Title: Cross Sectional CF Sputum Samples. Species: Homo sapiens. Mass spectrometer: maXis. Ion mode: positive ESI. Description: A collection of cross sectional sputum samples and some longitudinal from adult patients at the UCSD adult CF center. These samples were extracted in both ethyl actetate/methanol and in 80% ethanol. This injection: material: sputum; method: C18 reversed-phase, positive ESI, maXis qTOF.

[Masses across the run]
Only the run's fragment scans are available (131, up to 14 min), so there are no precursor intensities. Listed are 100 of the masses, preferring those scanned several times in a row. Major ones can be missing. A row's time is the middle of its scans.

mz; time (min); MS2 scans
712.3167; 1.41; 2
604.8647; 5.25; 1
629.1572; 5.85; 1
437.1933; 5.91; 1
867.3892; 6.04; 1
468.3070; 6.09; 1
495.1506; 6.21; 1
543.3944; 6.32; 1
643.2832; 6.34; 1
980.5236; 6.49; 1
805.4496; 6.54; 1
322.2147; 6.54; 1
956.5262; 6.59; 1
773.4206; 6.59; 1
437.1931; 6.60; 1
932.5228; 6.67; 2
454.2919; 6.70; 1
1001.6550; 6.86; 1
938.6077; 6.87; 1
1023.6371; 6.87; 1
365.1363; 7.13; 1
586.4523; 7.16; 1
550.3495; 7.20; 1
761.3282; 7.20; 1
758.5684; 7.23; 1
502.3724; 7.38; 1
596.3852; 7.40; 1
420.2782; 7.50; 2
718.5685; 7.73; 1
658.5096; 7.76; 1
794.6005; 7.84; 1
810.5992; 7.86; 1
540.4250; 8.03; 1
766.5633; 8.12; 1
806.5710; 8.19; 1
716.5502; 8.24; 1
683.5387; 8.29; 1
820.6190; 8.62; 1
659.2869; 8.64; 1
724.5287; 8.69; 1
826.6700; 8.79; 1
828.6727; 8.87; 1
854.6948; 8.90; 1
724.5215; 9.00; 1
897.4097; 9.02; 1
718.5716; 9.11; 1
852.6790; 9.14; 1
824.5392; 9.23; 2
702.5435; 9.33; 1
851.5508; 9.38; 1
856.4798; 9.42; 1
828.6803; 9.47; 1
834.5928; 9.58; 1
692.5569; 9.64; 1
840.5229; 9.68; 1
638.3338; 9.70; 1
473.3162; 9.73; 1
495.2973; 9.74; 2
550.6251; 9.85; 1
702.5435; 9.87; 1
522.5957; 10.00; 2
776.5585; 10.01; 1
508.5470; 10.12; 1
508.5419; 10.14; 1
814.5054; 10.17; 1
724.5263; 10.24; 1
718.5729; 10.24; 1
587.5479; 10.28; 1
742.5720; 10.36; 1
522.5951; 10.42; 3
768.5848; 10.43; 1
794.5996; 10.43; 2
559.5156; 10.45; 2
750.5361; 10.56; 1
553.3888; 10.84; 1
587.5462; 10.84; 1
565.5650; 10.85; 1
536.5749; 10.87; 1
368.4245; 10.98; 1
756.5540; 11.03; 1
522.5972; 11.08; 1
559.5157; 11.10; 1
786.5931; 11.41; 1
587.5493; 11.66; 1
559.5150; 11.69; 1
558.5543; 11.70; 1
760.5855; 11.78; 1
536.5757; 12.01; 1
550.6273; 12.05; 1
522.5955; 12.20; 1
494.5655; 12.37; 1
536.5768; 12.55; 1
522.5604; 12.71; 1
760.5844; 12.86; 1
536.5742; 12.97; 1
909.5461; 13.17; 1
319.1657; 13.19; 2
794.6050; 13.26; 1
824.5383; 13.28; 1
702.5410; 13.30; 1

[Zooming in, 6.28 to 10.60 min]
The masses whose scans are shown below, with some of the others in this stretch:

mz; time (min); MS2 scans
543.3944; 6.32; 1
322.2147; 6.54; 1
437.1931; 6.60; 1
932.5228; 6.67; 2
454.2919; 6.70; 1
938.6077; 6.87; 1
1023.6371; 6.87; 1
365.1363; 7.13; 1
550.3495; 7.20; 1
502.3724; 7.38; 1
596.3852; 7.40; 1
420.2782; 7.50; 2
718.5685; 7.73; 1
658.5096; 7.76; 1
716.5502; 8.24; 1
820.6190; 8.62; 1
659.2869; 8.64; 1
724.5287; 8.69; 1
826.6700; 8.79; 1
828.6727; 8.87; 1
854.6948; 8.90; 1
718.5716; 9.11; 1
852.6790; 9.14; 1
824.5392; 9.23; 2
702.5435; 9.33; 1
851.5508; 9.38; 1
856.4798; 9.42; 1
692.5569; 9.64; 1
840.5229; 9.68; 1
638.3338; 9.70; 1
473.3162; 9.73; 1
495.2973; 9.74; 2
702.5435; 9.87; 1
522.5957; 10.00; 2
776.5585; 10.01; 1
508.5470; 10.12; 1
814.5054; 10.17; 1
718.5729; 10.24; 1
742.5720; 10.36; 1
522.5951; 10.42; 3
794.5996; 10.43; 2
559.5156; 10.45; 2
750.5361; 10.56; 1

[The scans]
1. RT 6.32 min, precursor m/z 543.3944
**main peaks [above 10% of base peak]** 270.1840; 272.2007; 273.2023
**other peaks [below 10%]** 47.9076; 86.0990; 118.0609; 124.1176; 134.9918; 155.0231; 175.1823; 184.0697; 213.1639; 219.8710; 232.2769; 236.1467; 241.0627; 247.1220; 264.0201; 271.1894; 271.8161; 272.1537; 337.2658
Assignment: Best ion formula, uncertain: C36H51N2O2+. Estimated probability 0.76.
Peak formulas, by exact mass: 272.2007 C18H26NO+ | 270.1840 C18H24NO+

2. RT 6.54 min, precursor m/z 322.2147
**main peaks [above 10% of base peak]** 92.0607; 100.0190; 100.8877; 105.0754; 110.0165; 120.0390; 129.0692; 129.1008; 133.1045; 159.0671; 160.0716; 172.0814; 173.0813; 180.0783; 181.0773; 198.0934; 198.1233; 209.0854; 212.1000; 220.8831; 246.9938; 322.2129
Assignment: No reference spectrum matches. No confident formula. Small ions: 129.0692 C10H9+.

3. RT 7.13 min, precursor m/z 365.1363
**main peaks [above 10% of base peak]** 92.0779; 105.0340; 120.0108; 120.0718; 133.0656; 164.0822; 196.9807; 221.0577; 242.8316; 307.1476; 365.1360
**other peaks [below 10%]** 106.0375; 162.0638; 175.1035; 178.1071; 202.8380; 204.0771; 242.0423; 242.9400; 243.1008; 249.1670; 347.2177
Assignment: Best ion formula, uncertain: C20H22NaO5+.

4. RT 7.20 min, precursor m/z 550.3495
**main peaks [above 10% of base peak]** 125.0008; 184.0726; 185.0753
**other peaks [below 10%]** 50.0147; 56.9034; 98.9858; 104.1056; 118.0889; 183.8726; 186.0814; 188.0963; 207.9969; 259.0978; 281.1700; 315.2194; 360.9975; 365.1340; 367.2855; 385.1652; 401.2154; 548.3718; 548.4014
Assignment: Likely the lipid PC 19:1 (C27H52NO8P, [M+H]+). Estimated probability 0.74.
Peak formulas, by exact mass: 367.2855 C22H39O4+ | 365.1340 C15H26O8P+ | 259.0978 C15H15O4+ | 125.0008 C2H6O4P+

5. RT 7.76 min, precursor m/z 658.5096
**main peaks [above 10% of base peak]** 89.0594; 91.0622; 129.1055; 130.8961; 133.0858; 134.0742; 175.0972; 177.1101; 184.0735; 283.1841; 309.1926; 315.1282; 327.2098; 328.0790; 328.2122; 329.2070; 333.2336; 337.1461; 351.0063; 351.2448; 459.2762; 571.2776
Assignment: Best ion formula, uncertain: C33H72NO11+.

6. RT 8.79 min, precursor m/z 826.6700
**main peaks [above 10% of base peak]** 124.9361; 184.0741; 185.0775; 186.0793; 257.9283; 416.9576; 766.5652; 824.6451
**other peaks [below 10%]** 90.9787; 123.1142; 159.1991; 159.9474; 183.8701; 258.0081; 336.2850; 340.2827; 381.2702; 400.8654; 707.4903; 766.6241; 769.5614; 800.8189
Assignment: Lipid: PC O-40:3 (C48H92NO7P, [M+H]+).
Peak formulas, by exact mass: 340.2827 C20H38NO3+

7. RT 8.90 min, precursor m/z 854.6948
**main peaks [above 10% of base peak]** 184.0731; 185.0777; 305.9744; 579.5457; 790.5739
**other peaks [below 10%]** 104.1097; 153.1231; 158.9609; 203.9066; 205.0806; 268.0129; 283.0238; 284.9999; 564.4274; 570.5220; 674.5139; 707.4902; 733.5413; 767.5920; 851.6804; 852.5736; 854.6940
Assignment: [M+H]+ of PC O-42:3, C50H96NO7P (rule-based lipid annotation).
Peak formulas, by exact mass: 854.6940 precursor | 767.5920 C45H84O7P+ loss of C5H13N | 674.5139 C37H73NO7P+ | 570.5220 C38H68NO2+

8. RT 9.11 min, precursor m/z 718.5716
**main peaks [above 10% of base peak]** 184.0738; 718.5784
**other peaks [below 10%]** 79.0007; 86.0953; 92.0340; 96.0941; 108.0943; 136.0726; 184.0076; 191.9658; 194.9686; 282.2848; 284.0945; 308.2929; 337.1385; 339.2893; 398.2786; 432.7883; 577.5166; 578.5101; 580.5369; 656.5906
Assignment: [M+H]+ of PC O-32:1, C40H80NO7P (rule-based lipid annotation).
Peak formulas, by exact mass: 718.5784 precursor | 578.5101 C36H68NO4+ | 577.5166 C37H69O4+ | 339.2893 C21H39O3+ | 337.1385 C14H26O7P+ | 308.2929 C20H38NO+ | 194.9686 C4H4O7P+ | 92.0340 C2H6NO3+ | 86.0953 C5H12N+

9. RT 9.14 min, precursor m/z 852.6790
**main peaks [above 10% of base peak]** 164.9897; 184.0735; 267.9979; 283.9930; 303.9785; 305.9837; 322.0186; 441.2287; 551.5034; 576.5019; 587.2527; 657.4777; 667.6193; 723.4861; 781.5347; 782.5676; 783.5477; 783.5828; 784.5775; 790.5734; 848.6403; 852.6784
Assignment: Level 3: PC O-42:4 | C50H94NO7P | [M+H]+.
Peak formulas, by exact mass: 852.6784 precursor | 551.5034 C35H67O4+

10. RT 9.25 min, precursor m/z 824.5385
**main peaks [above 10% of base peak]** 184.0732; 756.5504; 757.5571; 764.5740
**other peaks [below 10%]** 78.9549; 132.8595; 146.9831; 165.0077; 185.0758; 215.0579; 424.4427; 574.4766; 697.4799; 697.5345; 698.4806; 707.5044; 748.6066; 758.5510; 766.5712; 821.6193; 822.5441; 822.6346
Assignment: Best ion formula, uncertain: C45H79NO10P+.
Peak formulas, by exact mass: 697.5345 C44H74O4P+ | 697.4799 C39H70O8P+ | 146.9831 C4H4O4P+

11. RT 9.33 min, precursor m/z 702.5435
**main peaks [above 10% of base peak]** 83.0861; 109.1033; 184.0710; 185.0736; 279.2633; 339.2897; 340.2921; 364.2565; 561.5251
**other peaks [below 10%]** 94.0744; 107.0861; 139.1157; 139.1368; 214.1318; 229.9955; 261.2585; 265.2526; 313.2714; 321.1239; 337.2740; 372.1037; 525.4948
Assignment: Composition C39H77NO7P+; not identified further. Estimated probability 0.98.
Peak formulas, by exact mass: 561.5251 C37H69O3+ | 339.2897 C21H39O3+ | 337.2740 C21H37O3+ | 321.1239 C17H22O4P+ | 313.2714 C19H37O3+ | 265.2526 C18H33O+ | 261.2585 C19H33+ | 107.0861 C8H11+ | 83.0861 C6H11+

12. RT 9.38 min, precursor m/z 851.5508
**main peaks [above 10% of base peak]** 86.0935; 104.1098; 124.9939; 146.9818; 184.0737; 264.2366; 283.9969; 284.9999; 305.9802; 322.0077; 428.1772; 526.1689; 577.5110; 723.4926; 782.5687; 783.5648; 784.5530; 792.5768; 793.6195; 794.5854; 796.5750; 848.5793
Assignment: Best ion formula, uncertain: C46H80N2O10P+. Estimated probability 0.57.
Peak formulas, by exact mass: 784.5530 C43H79NO9P+ loss of C3HNO | 283.9969 C10H7NO7P+

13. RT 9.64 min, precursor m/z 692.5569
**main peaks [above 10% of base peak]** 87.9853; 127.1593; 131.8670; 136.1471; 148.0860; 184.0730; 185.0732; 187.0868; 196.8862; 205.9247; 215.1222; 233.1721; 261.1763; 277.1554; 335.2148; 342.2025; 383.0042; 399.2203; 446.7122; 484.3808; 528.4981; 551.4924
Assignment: [M+H]+ of PC O-30:0, C38H78NO7P (rule-based lipid annotation).
Peak formulas, by exact mass: 528.4981 C32H66NO4+ | 342.2025 C14H33NO6P+ | 277.1554 C13H26O4P+

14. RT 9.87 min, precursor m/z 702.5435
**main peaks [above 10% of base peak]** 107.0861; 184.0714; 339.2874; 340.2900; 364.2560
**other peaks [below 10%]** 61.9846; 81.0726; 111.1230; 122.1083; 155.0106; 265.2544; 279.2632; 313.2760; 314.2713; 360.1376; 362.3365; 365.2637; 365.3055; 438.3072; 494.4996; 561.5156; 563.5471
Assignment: Composition C39H77NO7P+; not identified further. Estimated probability 0.98.
Peak formulas, by exact mass: 365.3055 C23H41O3+ | 339.2874 C21H39O3+ | 265.2544 C18H33O+ | 155.0106 C3H8O5P+ | 107.0861 C8H11+

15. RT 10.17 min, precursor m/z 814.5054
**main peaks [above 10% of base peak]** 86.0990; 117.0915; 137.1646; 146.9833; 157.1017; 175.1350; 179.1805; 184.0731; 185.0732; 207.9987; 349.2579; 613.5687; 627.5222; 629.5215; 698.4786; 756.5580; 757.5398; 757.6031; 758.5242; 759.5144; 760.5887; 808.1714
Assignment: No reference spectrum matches. No confident formula. Small ions: 157.1017 C12H13+, 117.0915 C6H13O2+.

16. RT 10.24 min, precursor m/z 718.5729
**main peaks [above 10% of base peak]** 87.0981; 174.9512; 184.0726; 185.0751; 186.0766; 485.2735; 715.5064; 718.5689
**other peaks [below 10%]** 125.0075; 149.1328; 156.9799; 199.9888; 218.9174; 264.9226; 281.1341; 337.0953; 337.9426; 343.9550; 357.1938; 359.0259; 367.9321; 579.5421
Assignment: ether phosphatidylcholine; PC O-32:1; C40H80NO7P; [M+H]+.
Peak formulas, by exact mass: 718.5689 precursor | 149.1328 C11H17+

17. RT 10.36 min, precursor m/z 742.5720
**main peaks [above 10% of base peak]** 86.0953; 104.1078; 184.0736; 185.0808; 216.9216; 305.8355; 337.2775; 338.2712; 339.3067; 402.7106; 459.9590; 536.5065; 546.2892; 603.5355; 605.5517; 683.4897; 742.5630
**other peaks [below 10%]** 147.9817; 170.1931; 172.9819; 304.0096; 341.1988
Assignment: Level 3: PC O-34:3 | C42H80NO7P | [M+H]+.
Peak formulas, by exact mass: 605.5517 C39H73O4+ | 603.5355 C39H71O4+ | 536.5065 C34H66NO3+ | 339.3067 C25H39+ | 338.2712 C20H36NO3+ | 337.2775 C24H35N+• | 185.0808 C9H13O4+ | 104.1078 C5H14NO+ | 86.0953 C5H12N+

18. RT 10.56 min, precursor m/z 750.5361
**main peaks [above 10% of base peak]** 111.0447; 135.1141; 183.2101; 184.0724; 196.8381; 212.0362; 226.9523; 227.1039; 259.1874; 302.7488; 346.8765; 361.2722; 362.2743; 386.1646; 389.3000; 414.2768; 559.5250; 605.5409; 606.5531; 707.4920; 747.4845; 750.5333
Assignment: Best ion formula, uncertain: C43H77NO7P+. A better scan would help confirm this.

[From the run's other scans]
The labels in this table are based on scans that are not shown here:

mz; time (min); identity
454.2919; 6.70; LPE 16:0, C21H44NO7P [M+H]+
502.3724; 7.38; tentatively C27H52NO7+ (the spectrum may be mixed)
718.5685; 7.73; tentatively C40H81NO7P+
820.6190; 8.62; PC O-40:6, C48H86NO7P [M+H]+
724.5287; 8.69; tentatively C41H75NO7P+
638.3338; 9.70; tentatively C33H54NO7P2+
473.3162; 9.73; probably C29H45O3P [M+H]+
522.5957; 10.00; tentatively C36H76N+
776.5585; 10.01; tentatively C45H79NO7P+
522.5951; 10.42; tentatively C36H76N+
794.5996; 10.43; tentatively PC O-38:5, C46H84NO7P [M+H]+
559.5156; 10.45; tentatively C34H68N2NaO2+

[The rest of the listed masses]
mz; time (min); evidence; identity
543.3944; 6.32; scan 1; tentatively C36H51N2O2+
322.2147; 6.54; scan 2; no label
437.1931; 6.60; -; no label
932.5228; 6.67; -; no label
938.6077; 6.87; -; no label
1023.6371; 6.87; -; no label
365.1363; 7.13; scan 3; tentatively C20H22NaO5+
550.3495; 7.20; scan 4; likely PC 19:1, C27H52NO8P [M+H]+
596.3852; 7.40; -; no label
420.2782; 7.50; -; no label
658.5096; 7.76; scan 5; tentatively C33H72NO11+
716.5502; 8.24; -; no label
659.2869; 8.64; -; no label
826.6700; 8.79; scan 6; PC O-40:3, C48H92NO7P [M+H]+
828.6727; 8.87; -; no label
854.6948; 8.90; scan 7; PC O-42:3, C50H96NO7P [M+H]+
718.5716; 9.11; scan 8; PC O-32:1, C40H80NO7P [M+H]+
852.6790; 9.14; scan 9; PC O-42:4, C50H94NO7P [M+H]+
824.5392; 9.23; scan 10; tentatively C45H79NO10P+
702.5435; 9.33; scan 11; C39H77NO7P+
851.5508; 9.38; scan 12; tentatively C46H80N2O10P+
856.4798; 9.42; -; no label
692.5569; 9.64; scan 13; PC O-30:0, C38H78NO7P [M+H]+
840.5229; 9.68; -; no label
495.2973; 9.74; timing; probably [M+Na]+ of the molecule that gives 473.3162 (C29H45O3P)
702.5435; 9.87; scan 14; C39H77NO7P+
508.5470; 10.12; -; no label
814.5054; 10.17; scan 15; no label
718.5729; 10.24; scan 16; PC O-32:1, C40H80NO7P [M+H]+
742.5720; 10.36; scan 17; PC O-34:3, C42H80NO7P [M+H]+
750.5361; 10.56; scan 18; tentatively C43H77NO7P+

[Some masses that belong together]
- At 9.73 min, 2 masses probably come from one molecule, C29H45O3P: 473.3162 [M+H]+ and 495.2973 [M+Na]+.